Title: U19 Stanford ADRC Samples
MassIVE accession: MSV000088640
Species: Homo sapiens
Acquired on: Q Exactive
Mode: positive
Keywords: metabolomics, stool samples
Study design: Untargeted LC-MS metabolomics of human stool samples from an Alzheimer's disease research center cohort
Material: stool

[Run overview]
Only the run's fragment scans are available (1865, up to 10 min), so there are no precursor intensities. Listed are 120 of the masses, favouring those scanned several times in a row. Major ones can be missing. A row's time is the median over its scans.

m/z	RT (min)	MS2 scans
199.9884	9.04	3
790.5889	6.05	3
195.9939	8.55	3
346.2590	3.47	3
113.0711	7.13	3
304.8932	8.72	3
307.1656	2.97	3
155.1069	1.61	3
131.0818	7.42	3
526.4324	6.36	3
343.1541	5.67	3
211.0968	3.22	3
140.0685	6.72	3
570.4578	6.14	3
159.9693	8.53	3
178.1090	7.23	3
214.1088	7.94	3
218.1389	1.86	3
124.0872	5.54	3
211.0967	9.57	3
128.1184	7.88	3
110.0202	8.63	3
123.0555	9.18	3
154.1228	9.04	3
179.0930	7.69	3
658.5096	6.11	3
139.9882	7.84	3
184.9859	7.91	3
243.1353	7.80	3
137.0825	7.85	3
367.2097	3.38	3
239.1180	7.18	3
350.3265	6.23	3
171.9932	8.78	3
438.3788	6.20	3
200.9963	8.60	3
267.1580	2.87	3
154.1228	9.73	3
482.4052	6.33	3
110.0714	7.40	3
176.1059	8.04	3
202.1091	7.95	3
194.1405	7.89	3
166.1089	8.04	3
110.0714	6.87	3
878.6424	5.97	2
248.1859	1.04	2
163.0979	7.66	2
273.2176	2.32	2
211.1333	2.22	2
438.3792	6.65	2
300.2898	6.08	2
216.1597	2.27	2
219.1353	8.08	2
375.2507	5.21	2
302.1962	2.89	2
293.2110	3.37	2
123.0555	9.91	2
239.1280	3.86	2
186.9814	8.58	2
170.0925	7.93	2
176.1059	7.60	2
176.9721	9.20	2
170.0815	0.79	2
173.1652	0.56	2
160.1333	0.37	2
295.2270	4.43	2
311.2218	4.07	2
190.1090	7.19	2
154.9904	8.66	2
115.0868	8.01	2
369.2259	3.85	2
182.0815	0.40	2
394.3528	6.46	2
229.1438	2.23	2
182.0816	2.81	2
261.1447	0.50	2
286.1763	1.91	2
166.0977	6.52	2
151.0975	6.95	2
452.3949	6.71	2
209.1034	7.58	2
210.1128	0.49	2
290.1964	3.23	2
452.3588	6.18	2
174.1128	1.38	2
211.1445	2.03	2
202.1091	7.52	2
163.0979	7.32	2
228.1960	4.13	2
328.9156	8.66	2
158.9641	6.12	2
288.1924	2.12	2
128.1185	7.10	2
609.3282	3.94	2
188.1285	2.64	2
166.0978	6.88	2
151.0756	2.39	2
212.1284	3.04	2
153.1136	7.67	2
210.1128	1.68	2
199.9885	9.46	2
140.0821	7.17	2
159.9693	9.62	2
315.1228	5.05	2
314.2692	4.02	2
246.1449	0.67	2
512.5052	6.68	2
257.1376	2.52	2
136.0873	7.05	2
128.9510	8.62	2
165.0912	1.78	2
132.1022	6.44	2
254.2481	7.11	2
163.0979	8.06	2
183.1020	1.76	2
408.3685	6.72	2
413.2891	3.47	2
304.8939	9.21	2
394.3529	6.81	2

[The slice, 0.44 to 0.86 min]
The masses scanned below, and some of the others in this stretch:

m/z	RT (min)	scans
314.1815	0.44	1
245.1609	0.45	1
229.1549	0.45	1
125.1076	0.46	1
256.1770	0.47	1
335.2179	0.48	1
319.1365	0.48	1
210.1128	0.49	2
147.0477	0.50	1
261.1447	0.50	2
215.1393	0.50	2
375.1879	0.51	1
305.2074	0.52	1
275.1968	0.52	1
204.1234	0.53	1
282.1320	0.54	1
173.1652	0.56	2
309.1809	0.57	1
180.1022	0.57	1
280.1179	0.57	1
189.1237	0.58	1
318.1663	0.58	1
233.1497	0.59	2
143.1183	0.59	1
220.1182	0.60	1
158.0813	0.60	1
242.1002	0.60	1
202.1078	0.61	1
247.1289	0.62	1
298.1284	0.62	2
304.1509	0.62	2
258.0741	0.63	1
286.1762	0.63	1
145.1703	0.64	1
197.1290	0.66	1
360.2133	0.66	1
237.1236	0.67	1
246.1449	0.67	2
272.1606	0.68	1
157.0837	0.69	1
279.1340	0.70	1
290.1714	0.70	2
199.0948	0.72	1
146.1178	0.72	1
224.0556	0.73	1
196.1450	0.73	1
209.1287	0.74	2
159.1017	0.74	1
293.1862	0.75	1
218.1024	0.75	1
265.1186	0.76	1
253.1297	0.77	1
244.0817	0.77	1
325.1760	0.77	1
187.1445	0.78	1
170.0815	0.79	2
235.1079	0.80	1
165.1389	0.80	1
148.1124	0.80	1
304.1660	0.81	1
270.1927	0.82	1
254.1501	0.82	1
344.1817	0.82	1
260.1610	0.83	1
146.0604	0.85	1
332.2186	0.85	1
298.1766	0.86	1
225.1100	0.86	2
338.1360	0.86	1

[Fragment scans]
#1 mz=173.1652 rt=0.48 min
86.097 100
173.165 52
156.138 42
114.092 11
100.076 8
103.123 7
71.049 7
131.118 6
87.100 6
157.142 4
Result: Ion formula C9H21N2O+; adduct and structure open. Estimated probability 1.00.
Fragment ions:
m/z 71.049 C4H7O+
m/z 86.097 C5H12N+
m/z 100.076 C5H10NO+
m/z 103.123 C5H15N2+
m/z 114.092 C6H12NO+
m/z 131.118 C6H15N2O+
m/z 156.138 C9H18NO+
m/z 173.165 C9H21N2O+ (precursor)

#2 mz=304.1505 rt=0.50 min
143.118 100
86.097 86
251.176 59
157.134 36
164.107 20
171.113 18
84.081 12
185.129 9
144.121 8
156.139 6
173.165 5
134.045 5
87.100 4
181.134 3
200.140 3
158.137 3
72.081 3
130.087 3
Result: C12H22N3O6+; most likely C12H21N3O6 as [M+H]+. No structure assigned. A better scan would help confirm this. Estimated probability 0.91.
Ranked candidates for C12H21N3O6 [M+H]+:
Gly-Ile-Asp, CCC(C)C(NC(=O)CN)C(=O)NC(CC(=O)O)C(=O)O 8%
Gly-Leu-Asp, CC(C)CC(NC(=O)CN)C(=O)NC(CC(=O)O)C(=O)O 4%
other 88%
Fragment ions:
m/z 84.081 C5H10N+
m/z 86.097 C5H12N+
m/z 134.045 C4H8NO4+
m/z 143.118 C7H15N2O+
m/z 156.139 C9H18NO+
m/z 157.134 C8H17N2O+
m/z 164.107 C10H14NO+
m/z 171.113 C8H15N2O2+
m/z 173.165 C9H21N2O+
m/z 185.129 C9H17N2O2+

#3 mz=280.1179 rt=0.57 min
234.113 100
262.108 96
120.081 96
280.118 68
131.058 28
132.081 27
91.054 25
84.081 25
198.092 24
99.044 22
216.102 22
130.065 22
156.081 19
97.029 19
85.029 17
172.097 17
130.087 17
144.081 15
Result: Ion formula C14H18NO5+; adduct and structure open. Estimated probability 0.99.
Fragment ions:
m/z 84.081 C5H10N+
m/z 85.029 C4H5O2+
m/z 91.054 C7H7+
m/z 97.029 C5H5O2+
m/z 99.044 C5H7O2+
m/z 120.081 C8H10N+
m/z 130.065 C9H8N+
m/z 130.087 C6H12NO2+
m/z 132.081 C9H10N+
m/z 144.081 C10H10N+
m/z 156.081 C11H10N+
m/z 172.097 C8H14NO3+
m/z 198.092 C13H12NO+
m/z 216.102 C13H14NO2+
m/z 234.113 C13H16NO3+
m/z 262.108 C14H16NO4+
m/z 280.118 C14H18NO5+ (precursor)

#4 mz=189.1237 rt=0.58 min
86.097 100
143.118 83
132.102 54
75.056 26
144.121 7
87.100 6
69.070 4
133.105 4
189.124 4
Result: C8H17N2O3+; most likely C8H16N2O3 as [M+H]+. No structure assigned. Estimated probability 0.97.
Ranked candidates for C8H16N2O3 [M+H]+:
Gly-Ile, CCC(C)C(NC(=O)CN)C(=O)O 15%
Gly-Leu, CC(C)CC(NC(=O)CN)C(=O)O 12%
other 73%
Fragment ions:
m/z 75.056 C2H7N2O+
m/z 86.097 C5H12N+
m/z 132.102 C6H14NO2+
m/z 143.118 C7H15N2O+
m/z 189.124 C8H17N2O3+ (precursor)

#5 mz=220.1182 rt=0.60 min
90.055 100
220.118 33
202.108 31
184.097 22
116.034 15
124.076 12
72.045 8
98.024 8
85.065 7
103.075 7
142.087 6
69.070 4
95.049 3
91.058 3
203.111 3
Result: Putatively pantothenic acid (C9H17NO5, [M+H]+): CC(C)(CO)C(O)C(=O)NCCC(=O)O.
Fragment ions:
m/z 69.070 C5H9+
m/z 72.045 C3H6NO+
m/z 85.065 C5H9O+
m/z 90.055 C3H8NO2+
m/z 95.049 C6H7O+
m/z 98.024 C4H4NO2+
m/z 103.075 C5H11O2+
m/z 116.034 C4H6NO3+
m/z 124.076 C7H10NO+
m/z 142.087 C7H12NO2+
m/z 184.097 C9H14NO3+
m/z 202.108 C9H16NO4+
m/z 220.118 C9H18NO5+ (precursor)

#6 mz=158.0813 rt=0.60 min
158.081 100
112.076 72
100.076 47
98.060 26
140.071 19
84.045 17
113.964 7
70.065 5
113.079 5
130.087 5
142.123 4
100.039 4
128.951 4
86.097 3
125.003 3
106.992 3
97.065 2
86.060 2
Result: C7H12NO3+; most likely C7H11NO3 as [M+H]+. No structure assigned. Estimated probability 0.85.
Ranked candidates for C7H11NO3 [M+H]+:
1-ethyl-5-oxopyrrolidine-2-carboxylic acid, CCN1C(=O)CCC1C(=O)O 16%
N-acetylproline, CC(=O)N1CCCC1C(=O)O 3%
other 81%
Fragment ions:
m/z 70.065 C4H8N+
m/z 84.045 C4H6NO+
m/z 86.097 C5H12N+
m/z 98.060 C5H8NO+
m/z 100.039 C4H6NO2+
m/z 100.076 C5H10NO+
m/z 112.076 C6H10NO+
m/z 130.087 C6H12NO2+
m/z 140.071 C7H10NO2+
m/z 158.081 C7H12NO3+ (precursor)

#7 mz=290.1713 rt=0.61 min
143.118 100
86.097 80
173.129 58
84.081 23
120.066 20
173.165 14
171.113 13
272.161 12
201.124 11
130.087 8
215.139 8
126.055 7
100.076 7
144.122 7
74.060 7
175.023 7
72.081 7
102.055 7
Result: C12H24N3O5+; most likely C12H23N3O5 as [M+H]+. No structure assigned. Estimated probability 0.95. Likely class: Carboxylic acids and derivatives.
Ranked candidates for C12H23N3O5 [M+H]+:
Leu-Ser-Ala, CC(C)CC(N)C(=O)NC(CO)C(=O)NC(C)C(=O)O 8%
Ser-Leu-Ala, CC(C)CC(NC(=O)C(N)CO)C(=O)NC(C)C(=O)O 7%
Gly-Leu-Thr, CC(C)CC(NC(=O)CN)C(=O)NC(C(=O)O)C(C)O 6%
other 79%
Fragment ions:
m/z 72.081 C4H10N+
m/z 74.060 C3H8NO+
m/z 84.081 C5H10N+
m/z 86.097 C5H12N+
m/z 100.076 C5H10NO+
m/z 102.055 C4H8NO2+
m/z 120.066 C4H10NO3+
m/z 126.055 C6H8NO2+
m/z 130.087 C6H12NO2+
m/z 143.118 C7H15N2O+
m/z 171.113 C8H15N2O2+
m/z 173.129 C8H17N2O2+
m/z 173.165 C9H21N2O+
m/z 201.124 C9H17N2O3+
m/z 215.139 C10H19N2O3+
m/z 272.161 C12H22N3O4+

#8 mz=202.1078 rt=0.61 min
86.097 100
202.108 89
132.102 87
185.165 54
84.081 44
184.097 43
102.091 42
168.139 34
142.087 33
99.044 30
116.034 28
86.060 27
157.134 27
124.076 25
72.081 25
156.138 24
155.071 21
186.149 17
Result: Ion formula C9H16NO4+; adduct and structure open. Estimated probability 1.00.
Fragment ions:
m/z 72.081 C4H10N+
m/z 84.081 C5H10N+
m/z 86.060 C4H8NO+
m/z 86.097 C5H12N+
m/z 99.044 C5H7O2+
m/z 102.091 C5H12NO+
m/z 116.034 C4H6NO3+
m/z 124.076 C7H10NO+
m/z 132.102 C6H14NO2+
m/z 142.087 C7H12NO2+
m/z 155.071 C8H11O3+
m/z 184.097 C9H14NO3+
m/z 202.108 C9H16NO4+ (precursor)

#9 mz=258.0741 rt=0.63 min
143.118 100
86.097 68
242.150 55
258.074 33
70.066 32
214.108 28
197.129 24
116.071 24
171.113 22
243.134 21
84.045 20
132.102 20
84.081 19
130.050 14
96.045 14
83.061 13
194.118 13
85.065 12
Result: Appears at about the same time as scan 5, and the two masses fit one molecule, C9H17NO5, as [M+H]+ there and [M+K]+ here. From this scan alone: Ion formula C12H13NNaO4+; adduct and structure open. Another ion of the same compound would help confirm this.

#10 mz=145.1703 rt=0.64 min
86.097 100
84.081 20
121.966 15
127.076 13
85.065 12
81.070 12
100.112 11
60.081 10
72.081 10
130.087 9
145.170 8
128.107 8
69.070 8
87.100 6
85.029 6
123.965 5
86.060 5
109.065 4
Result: Ion formula C8H21N2+; adduct and structure open. Estimated probability 0.97. Likely class: Organonitrogen compounds.
Ranked candidates for C8H21N2 [M]+:
C[N+](C)(C)CCCCCN 53%
other 47%
Fragment ions:
m/z 60.081 C3H10N+
m/z 69.070 C5H9+
m/z 72.081 C4H10N+
m/z 86.097 C5H12N+
m/z 100.112 C6H14N+
m/z 145.170 C8H21N2+ (precursor)

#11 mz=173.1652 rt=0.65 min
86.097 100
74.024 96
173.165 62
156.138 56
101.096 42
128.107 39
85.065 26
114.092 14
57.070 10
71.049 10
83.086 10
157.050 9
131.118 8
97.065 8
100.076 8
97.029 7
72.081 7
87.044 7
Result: Ion formula C9H21N2O+; adduct and structure open. Estimated probability 1.00.
Fragment ions:
m/z 57.070 C4H9+
m/z 71.049 C4H7O+
m/z 72.081 C4H10N+
m/z 83.086 C6H11+
m/z 85.065 C5H9O+
m/z 86.097 C5H12N+
m/z 100.076 C5H10NO+
m/z 101.096 C6H13O+
m/z 114.092 C6H12NO+
m/z 128.107 C7H14NO+
m/z 131.118 C6H15N2O+
m/z 156.138 C9H18NO+
m/z 173.165 C9H21N2O+ (precursor)

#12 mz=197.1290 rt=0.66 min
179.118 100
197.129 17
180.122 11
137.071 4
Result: Ion formula C10H17N2O2+; adduct and structure open. Estimated probability 0.96.
Fragment ions:
m/z 137.071 C7H9N2O+
m/z 179.118 C10H15N2O+
m/z 197.129 C10H17N2O2+ (precursor)

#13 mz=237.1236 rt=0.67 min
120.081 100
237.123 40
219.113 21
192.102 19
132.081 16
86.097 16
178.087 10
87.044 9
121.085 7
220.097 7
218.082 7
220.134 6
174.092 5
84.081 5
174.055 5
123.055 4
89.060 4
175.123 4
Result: C12H17N2O3+; most likely C12H16N2O3 as [M+H]+. No structure assigned. Estimated probability 0.82.
Fragment ions:
m/z 84.081 C5H10N+
m/z 86.097 C5H12N+
m/z 87.044 C4H7O2+
m/z 120.081 C8H10N+
m/z 123.055 C6H7N2O+
m/z 132.081 C9H10N+
m/z 174.055 C10H8NO2+
m/z 174.092 C11H12NO+
m/z 178.087 C10H12NO2+
m/z 192.102 C11H14NO2+
m/z 219.113 C12H15N2O2+
m/z 220.097 C12H14NO3+
m/z 237.123 C12H17N2O3+ (precursor)

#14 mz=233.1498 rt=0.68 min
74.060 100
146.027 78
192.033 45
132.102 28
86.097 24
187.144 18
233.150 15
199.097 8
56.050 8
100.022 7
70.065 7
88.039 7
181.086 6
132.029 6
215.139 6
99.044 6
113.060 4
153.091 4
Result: C10H21N2O4+; most likely C10H20N2O4 as [M+H]+. No structure assigned. Estimated probability 0.97. Likely class: Carboxylic acids and derivatives.
Fragment ions:
m/z 56.050 C3H6N+
m/z 70.065 C4H8N+
m/z 74.060 C3H8NO+
m/z 86.097 C5H12N+
m/z 88.039 C3H6NO2+
m/z 99.044 C5H7O2+
m/z 132.029 C4H6NO4+
m/z 132.102 C6H14NO2+
m/z 187.144 C9H19N2O2+
m/z 215.139 C10H19N2O3+
m/z 233.150 C10H21N2O4+ (precursor)

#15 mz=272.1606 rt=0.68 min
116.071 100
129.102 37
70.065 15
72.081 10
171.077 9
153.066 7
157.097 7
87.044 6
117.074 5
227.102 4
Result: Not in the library, but it fragments like Valylproline (CC(C)C(N)C(=O)N1CCCC1C(=O)O) offset by +57.0215 = +C2H3NO. So [M+H]+ of C12H21N3O4. Treat the relationship as a lead only.
Fragment ions:
m/z 70.065 C4H8N+
m/z 72.081 C4H10N+
m/z 116.071 C5H10NO2+
m/z 129.102 C6H13N2O+
m/z 227.102 C10H15N2O4+

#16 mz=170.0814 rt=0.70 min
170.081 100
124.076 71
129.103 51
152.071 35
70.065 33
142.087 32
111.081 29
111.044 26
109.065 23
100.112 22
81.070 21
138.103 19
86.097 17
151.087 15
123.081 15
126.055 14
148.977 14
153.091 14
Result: Ion formula C8H12NO3+; adduct and structure open. Estimated probability 0.99.
Fragment ions:
m/z 70.065 C4H8N+
m/z 81.070 C6H9+
m/z 86.097 C5H12N+
m/z 109.065 C7H9O+
m/z 111.044 C6H7O2+
m/z 111.081 C7H11O+
m/z 124.076 C7H10NO+
m/z 126.055 C6H8NO2+
m/z 142.087 C7H12NO2+
m/z 152.071 C8H10NO2+
m/z 170.081 C8H12NO3+ (precursor)

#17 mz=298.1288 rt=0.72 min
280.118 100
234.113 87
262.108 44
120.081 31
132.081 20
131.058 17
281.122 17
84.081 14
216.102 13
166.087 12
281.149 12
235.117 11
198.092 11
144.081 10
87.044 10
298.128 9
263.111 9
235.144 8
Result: C14H20NO6+; most likely C14H19NO6 as [M+H]+. No structure assigned. Estimated probability 0.95. Likely class: Carboxylic acids and derivatives.
Ranked candidates for C14H19NO6 [M+H]+:
O=C(O)C(Cc1ccccc1)NCC1(O)OCC(O)C1O 24%
O=C(O)C(Cc1ccccc1)NCC(=O)C(O)C(O)CO 19%
other 57%
Fragment ions:
m/z 84.081 C5H10N+
m/z 87.044 C4H7O2+
m/z 120.081 C8H10N+
m/z 132.081 C9H10N+
m/z 144.081 C10H10N+
m/z 166.087 C9H12NO2+
m/z 198.092 C13H12NO+
m/z 216.102 C13H14NO2+
m/z 234.113 C13H16NO3+
m/z 262.108 C14H16NO4+
m/z 280.118 C14H18NO5+
m/z 298.128 C14H20NO6+ (precursor)

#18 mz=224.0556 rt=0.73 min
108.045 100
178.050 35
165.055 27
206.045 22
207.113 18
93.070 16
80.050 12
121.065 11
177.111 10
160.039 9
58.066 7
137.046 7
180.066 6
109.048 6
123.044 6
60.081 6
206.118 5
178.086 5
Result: Ion formula C10H10NO5+; adduct and structure open. Estimated probability 0.98.
Ranked candidates for C10H9NO5 [M+H]+:
O=Cc1ccc2n1C(CC(=O)O)C(=O)OC2 (in silico) 10%
O=C1C=CC(=NC(CC(=O)O)C(=O)O)C=C1 (in silico) 3%
other 87%
Fragment ions:
m/z 80.050 C5H6N+
m/z 93.070 C7H9+
m/z 108.045 C6H6NO+
m/z 121.065 C8H9O+
m/z 123.044 C7H7O2+
m/z 160.039 C9H6NO2+
m/z 165.055 C9H9O3+
m/z 178.050 C9H8NO3+
m/z 180.066 C9H10NO3+
m/z 206.045 C10H8NO4+

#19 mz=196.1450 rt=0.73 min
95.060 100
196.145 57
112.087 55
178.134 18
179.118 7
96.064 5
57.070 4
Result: C10H18N3O+; most likely C10H17N3O as [M+H]+. No structure assigned. Estimated probability 1.00.
Fragment ions:
m/z 95.060 C5H7N2+
m/z 112.087 C5H10N3+
m/z 178.134 C10H16N3+
m/z 179.118 C10H15N2O+
m/z 196.145 C10H18N3O+ (precursor)

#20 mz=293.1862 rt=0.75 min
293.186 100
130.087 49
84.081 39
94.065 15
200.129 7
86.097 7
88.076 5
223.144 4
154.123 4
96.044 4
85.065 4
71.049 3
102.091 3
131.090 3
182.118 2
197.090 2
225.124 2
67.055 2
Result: Ion formula C16H25N2O3+; adduct and structure open. Estimated probability 0.99.
Fragment ions:
m/z 71.049 C4H7O+
m/z 84.081 C5H10N+
m/z 85.065 C5H9O+
m/z 86.097 C5H12N+
m/z 88.076 C4H10NO+
m/z 94.065 C6H8N+
m/z 96.044 C5H6NO+
m/z 102.091 C5H12NO+
m/z 130.087 C6H12NO2+
m/z 154.123 C9H16NO+
m/z 182.118 C10H16NO2+
m/z 200.129 C10H18NO3+
m/z 223.144 C12H19N2O2+
m/z 293.186 C16H25N2O3+ (precursor)

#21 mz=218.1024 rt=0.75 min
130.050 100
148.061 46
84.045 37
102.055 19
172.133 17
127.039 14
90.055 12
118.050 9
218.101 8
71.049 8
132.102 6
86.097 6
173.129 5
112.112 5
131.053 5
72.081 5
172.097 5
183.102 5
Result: [M+H]+ of C9H15NO5; best candidate, uncertain: 2-(butanoylamino)pentanedioic acid, CCCC(=O)NC(CCC(=O)O)C(=O)O. Estimated probability 0.65.
Ranked candidates for C9H15NO5 [M+H]+:
2-(butanoylamino)pentanedioic acid, CCCC(=O)NC(CCC(=O)O)C(=O)O 65%
other 35%
Fragment ions:
m/z 71.049 C4H7O+
m/z 72.081 C4H10N+
m/z 84.045 C4H6NO+
m/z 86.097 C5H12N+
m/z 90.055 C3H8NO2+
m/z 102.055 C4H8NO2+
m/z 112.112 C7H14N+
m/z 118.050 C4H8NO3+
m/z 127.039 C6H7O3+
m/z 130.050 C5H8NO3+
m/z 132.102 C6H14NO2+
m/z 148.061 C5H10NO4+
m/z 172.097 C8H14NO3+
m/z 218.101 C9H16NO5+ (precursor)

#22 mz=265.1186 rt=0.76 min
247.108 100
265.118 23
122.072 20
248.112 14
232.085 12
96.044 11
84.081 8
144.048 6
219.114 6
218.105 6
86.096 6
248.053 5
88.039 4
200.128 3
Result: C13H17N2O4+; most likely C13H16N2O4 as [M+H]+. No structure assigned. Estimated probability 0.76.
Ranked candidates for C13H16N2O4 [M+H]+:
COc1cc2c(cc1O)NC(O)C1CCCN1C2=O 19%
Cc1c(CO)c2c(n1C)C(=O)C=C(NCCO)C2=O 5%
other 76%
Fragment ions:
m/z 84.081 C5H10N+
m/z 86.096 C5H12N+
m/z 96.044 C5H6NO+
m/z 219.114 C12H15N2O2+
m/z 232.085 C12H12N2O3+•
m/z 247.108 C13H15N2O3+
m/z 265.118 C13H17N2O4+ (precursor)

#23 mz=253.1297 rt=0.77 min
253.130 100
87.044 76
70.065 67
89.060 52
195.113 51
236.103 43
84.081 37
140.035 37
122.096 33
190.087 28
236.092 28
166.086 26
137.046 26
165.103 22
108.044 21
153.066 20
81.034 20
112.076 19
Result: C11H17N4O3+; most likely C11H16N4O3 as [M+H]+. No structure assigned. Estimated probability 0.81.
Fragment ions:
m/z 70.065 C4H8N+
m/z 81.034 C5H5O+
m/z 84.081 C5H10N+
m/z 87.044 C4H7O2+
m/z 108.044 C6H6NO+
m/z 112.076 C6H10NO+
m/z 122.096 C8H12N+
m/z 137.046 C5H5N4O+
m/z 140.035 C6H6NO3+
m/z 153.066 C7H9N2O2+
m/z 165.103 C9H13N2O+
m/z 166.086 C9H12NO2+
m/z 195.113 C10H15N2O2+
m/z 236.103 C11H14N3O3+
m/z 253.130 C11H17N4O3+ (precursor)

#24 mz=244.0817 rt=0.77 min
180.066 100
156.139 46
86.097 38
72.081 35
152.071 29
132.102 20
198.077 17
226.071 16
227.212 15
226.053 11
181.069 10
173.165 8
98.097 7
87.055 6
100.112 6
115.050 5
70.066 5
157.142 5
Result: C10H14NO6+; most likely C10H13NO6 as [M+H]+. No structure assigned. Estimated probability 0.92.
Ranked candidates for C10H13NO6 [M+H]+:
2-(2,6-dioxopiperidin-1-yl)pentanedioic acid, O=C(O)CCC(C(=O)O)N1C(=O)CCCC1=O 9%
Cc1cc(O)n(C(CCC(=O)O)C(=O)O)c1O (in silico) 4%
other 87%
Fragment ions:
m/z 70.066 C4H8N+
m/z 72.081 C4H10N+
m/z 98.097 C6H12N+
m/z 152.071 C8H10NO2+
m/z 180.066 C9H10NO3+
m/z 198.077 C9H12NO4+
m/z 226.071 C10H12NO5+

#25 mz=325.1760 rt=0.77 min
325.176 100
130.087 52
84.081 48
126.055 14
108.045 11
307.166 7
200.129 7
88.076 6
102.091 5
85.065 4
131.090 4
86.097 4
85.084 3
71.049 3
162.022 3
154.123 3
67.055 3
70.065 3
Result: Tentative composition C16H25N2O5+. Estimated probability 0.86.
Fragment ions:
m/z 67.055 C5H7+
m/z 70.065 C4H8N+
m/z 71.049 C4H7O+
m/z 84.081 C5H10N+
m/z 85.065 C5H9O+
m/z 86.097 C5H12N+
m/z 88.076 C4H10NO+
m/z 102.091 C5H12NO+
m/z 108.045 C6H6NO+
m/z 126.055 C6H8NO2+
m/z 130.087 C6H12NO2+
m/z 154.123 C9H16NO+
m/z 200.129 C10H18NO3+
m/z 307.166 C16H23N2O4+
m/z 325.176 C16H25N2O5+ (precursor)

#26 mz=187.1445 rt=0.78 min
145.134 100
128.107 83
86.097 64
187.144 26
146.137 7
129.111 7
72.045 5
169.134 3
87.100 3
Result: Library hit: N-(5-acetamidopentyl)acetamide; C9H18N2O2; [M+H]+; CC(=O)NCCCCCNC(C)=O.
Fragment ions:
m/z 72.045 C3H6NO+
m/z 86.097 C5H12N+
m/z 128.107 C7H14NO+
m/z 145.134 C7H17N2O+
m/z 169.134 C9H17N2O+
m/z 187.144 C9H19N2O2+ (precursor)

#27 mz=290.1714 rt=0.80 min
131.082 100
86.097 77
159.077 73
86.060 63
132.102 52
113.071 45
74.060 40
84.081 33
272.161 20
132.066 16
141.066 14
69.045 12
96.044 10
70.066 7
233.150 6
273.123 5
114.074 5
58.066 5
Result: C12H24N3O5+; most likely C12H23N3O5 as [M+H]+. No structure assigned. Estimated probability 0.97.
Ranked candidates for C12H23N3O5 [M+H]+:
Gly-Thr-Leu, CC(C)CC(NC(=O)C(NC(=O)CN)C(C)O)C(=O)O 12%
Ser-Ala-Leu, CC(C)CC(NC(=O)C(C)NC(=O)C(N)CO)C(=O)O 3%
other 85%
Fragment ions:
m/z 58.066 C3H8N+
m/z 69.045 C3H5N2+
m/z 70.066 C4H8N+
m/z 74.060 C3H8NO+
m/z 84.081 C5H10N+
m/z 86.060 C4H8NO+
m/z 86.097 C5H12N+
m/z 96.044 C5H6NO+
m/z 113.071 C5H9N2O+
m/z 131.082 C5H11N2O2+
m/z 132.066 C5H10NO3+
m/z 132.102 C6H14NO2+
m/z 141.066 C6H9N2O2+
m/z 159.077 C6H11N2O3+
m/z 233.150 C10H21N2O4+
m/z 272.161 C12H22N3O4+

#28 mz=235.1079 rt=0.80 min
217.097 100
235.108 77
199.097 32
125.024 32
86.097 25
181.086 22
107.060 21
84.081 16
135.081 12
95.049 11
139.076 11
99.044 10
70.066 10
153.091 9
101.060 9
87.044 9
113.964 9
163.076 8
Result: Ion formula C12H15N2O3+; adduct and structure open. Estimated probability 0.98.
Fragment ions:
m/z 70.066 C4H8N+
m/z 84.081 C5H10N+
m/z 87.044 C4H7O2+
m/z 95.049 C6H7O+
m/z 99.044 C5H7O2+
m/z 101.060 C5H9O2+
m/z 107.060 C6H7N2+
m/z 125.024 C6H5O3+
m/z 135.081 C9H11O+
m/z 139.076 C8H11O2+
m/z 153.091 C9H13O2+
m/z 163.076 C10H11O2+
m/z 181.086 C10H13O3+
m/z 217.097 C12H13N2O2+
m/z 235.108 C12H15N2O3+ (precursor)

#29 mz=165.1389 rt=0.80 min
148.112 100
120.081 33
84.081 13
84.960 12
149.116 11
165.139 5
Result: Ion formula C10H17N2+; adduct and structure open. Estimated probability 1.00.
Fragment ions:
m/z 84.081 C5H10N+
m/z 120.081 C8H10N+
m/z 148.112 C10H14N+
m/z 165.139 C10H17N2+ (precursor)

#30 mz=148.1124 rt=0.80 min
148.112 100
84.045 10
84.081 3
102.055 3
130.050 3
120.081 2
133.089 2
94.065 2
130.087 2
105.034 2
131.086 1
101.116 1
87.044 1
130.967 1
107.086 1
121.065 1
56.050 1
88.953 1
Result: Ion formula C10H14N+; adduct and structure open. May be an in-source fragment.

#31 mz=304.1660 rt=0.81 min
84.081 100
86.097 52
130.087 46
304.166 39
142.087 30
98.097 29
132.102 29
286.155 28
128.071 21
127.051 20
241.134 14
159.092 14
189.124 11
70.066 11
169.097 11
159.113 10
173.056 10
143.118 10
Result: C16H22N3O3+; most likely C16H21N3O3 as [M+H]+. No structure assigned. Estimated probability 0.97.
Fragment ions:
m/z 70.066 C4H8N+
m/z 84.081 C5H10N+
m/z 86.097 C5H12N+
m/z 98.097 C6H12N+
m/z 127.051 C5H7N2O2+
m/z 128.071 C6H10NO2+
m/z 130.087 C6H12NO2+
m/z 132.102 C6H14NO2+
m/z 142.087 C7H12NO2+
m/z 143.118 C7H15N2O+
m/z 159.092 C10H11N2+
m/z 159.113 C7H15N2O2+
m/z 169.097 C8H13N2O2+
m/z 189.124 C8H17N2O3+
m/z 241.134 C15H17N2O+
m/z 286.155 C16H20N3O2+
m/z 304.166 C16H22N3O3+ (precursor)

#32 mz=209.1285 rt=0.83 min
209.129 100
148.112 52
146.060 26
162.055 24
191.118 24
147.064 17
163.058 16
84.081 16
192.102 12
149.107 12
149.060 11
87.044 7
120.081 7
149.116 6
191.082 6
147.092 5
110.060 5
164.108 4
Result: Ion formula C11H17N2O2+; adduct and structure open. Estimated probability 0.99.
Fragment ions:
m/z 84.081 C5H10N+
m/z 87.044 C4H7O2+
m/z 110.060 C6H8NO+
m/z 120.081 C8H10N+
m/z 146.060 C9H8NO+
m/z 147.092 C9H11N2+
m/z 148.112 C10H14N+
m/z 149.060 C9H9O2+
m/z 149.107 C9H13N2+
m/z 164.108 C10H14NO+
m/z 191.118 C11H15N2O+
m/z 192.102 C11H14NO2+
m/z 209.129 C11H17N2O2+ (precursor)

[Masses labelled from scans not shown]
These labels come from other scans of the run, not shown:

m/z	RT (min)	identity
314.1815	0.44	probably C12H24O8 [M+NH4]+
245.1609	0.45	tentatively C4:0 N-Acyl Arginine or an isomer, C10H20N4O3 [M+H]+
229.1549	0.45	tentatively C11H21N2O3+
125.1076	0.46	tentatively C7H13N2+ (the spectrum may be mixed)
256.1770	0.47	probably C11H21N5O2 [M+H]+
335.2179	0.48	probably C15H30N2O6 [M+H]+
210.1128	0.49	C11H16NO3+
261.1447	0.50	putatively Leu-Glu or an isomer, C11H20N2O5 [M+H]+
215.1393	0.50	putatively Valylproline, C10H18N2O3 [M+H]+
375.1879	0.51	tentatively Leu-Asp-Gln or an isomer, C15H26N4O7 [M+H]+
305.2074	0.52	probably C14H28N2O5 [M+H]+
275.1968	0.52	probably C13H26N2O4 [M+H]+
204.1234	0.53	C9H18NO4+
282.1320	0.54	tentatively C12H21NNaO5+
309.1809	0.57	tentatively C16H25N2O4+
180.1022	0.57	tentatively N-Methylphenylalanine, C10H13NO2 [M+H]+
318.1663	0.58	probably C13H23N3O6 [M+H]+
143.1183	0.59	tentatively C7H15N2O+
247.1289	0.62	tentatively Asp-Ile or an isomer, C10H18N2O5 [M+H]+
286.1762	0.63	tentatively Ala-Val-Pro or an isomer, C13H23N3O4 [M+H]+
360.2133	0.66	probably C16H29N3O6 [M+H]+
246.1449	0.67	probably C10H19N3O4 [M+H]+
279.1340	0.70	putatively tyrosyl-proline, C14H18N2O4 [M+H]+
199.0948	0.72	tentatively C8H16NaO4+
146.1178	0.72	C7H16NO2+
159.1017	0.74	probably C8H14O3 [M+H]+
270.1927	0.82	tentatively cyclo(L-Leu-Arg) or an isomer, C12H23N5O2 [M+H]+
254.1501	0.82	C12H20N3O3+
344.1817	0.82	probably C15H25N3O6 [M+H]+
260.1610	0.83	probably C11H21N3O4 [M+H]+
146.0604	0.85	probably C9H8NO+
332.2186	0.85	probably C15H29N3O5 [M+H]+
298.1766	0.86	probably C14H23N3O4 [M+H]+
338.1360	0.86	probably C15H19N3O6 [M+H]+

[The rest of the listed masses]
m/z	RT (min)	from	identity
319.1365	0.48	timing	probably [M+Na]+ of the molecule that gives 314.1815 (C12H24O8)
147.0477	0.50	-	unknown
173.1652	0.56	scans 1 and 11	C9H21N2O+
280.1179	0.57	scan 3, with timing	probably [M+H-H2O]+ of the molecule that gives 298.1284 (C14H19NO6)
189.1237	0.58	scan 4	probably C8H16N2O3 [M+H]+
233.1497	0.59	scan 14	probably C10H20N2O4 [M+H]+
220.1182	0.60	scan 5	putatively pantothenic acid, C9H17NO5 [M+H]+
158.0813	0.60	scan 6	probably C7H11NO3 [M+H]+
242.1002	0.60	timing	probably [M+Na]+ of the molecule that gives 220.1182 (putatively pantothenic acid)
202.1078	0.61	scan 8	C9H16NO4+
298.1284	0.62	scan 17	probably C14H19NO6 [M+H]+
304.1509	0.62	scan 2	probably C12H21N3O6 [M+H]+
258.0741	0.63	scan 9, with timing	probably C12H13NNaO4+, though it may just be [M+K]+ of the molecule that gives 220.1182 (putatively pantothenic acid)
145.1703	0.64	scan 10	C8H21N2+
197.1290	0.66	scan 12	C10H17N2O2+
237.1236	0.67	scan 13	probably C12H16N2O3 [M+H]+
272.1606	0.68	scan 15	probably C12H21N3O4 [M+H]+
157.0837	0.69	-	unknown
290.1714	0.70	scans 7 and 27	probably C12H23N3O5 [M+H]+
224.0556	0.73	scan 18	C10H10NO5+
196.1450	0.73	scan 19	probably C10H17N3O [M+H]+
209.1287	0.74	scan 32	C11H17N2O2+
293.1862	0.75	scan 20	C16H25N2O3+
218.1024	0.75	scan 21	tentatively 2-(butanoylamino)pentanedioic acid, C9H15NO5 [M+H]+
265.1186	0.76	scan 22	probably C13H16N2O4 [M+H]+
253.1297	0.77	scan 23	probably C11H16N4O3 [M+H]+
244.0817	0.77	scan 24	probably C10H13NO6 [M+H]+
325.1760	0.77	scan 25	tentatively C16H25N2O5+
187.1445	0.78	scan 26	putatively N-(5-acetamidopentyl)acetamide, C9H18N2O2 [M+H]+
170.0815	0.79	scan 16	C8H12NO3+
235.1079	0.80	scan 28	C12H15N2O3+
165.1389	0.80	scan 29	C10H17N2+
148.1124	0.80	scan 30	probably C10H14N+
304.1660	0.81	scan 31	probably C16H21N3O3 [M+H]+
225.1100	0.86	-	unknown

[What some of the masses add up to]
- At 0.44 min, 2 masses probably come from one molecule, C12H24O8: 314.1815 [M+NH4]+ and 319.1365 [M+Na]+.
- At 0.60 min, 2 masses probably come from one molecule, putatively pantothenic acid (C9H17NO5): 220.1182 [M+H]+ and 242.1002 [M+Na]+.
- At 0.62 min, 2 masses probably come from one molecule, C14H19NO6: 298.1284 [M+H]+ and 280.1179 [M+H-H2O]+.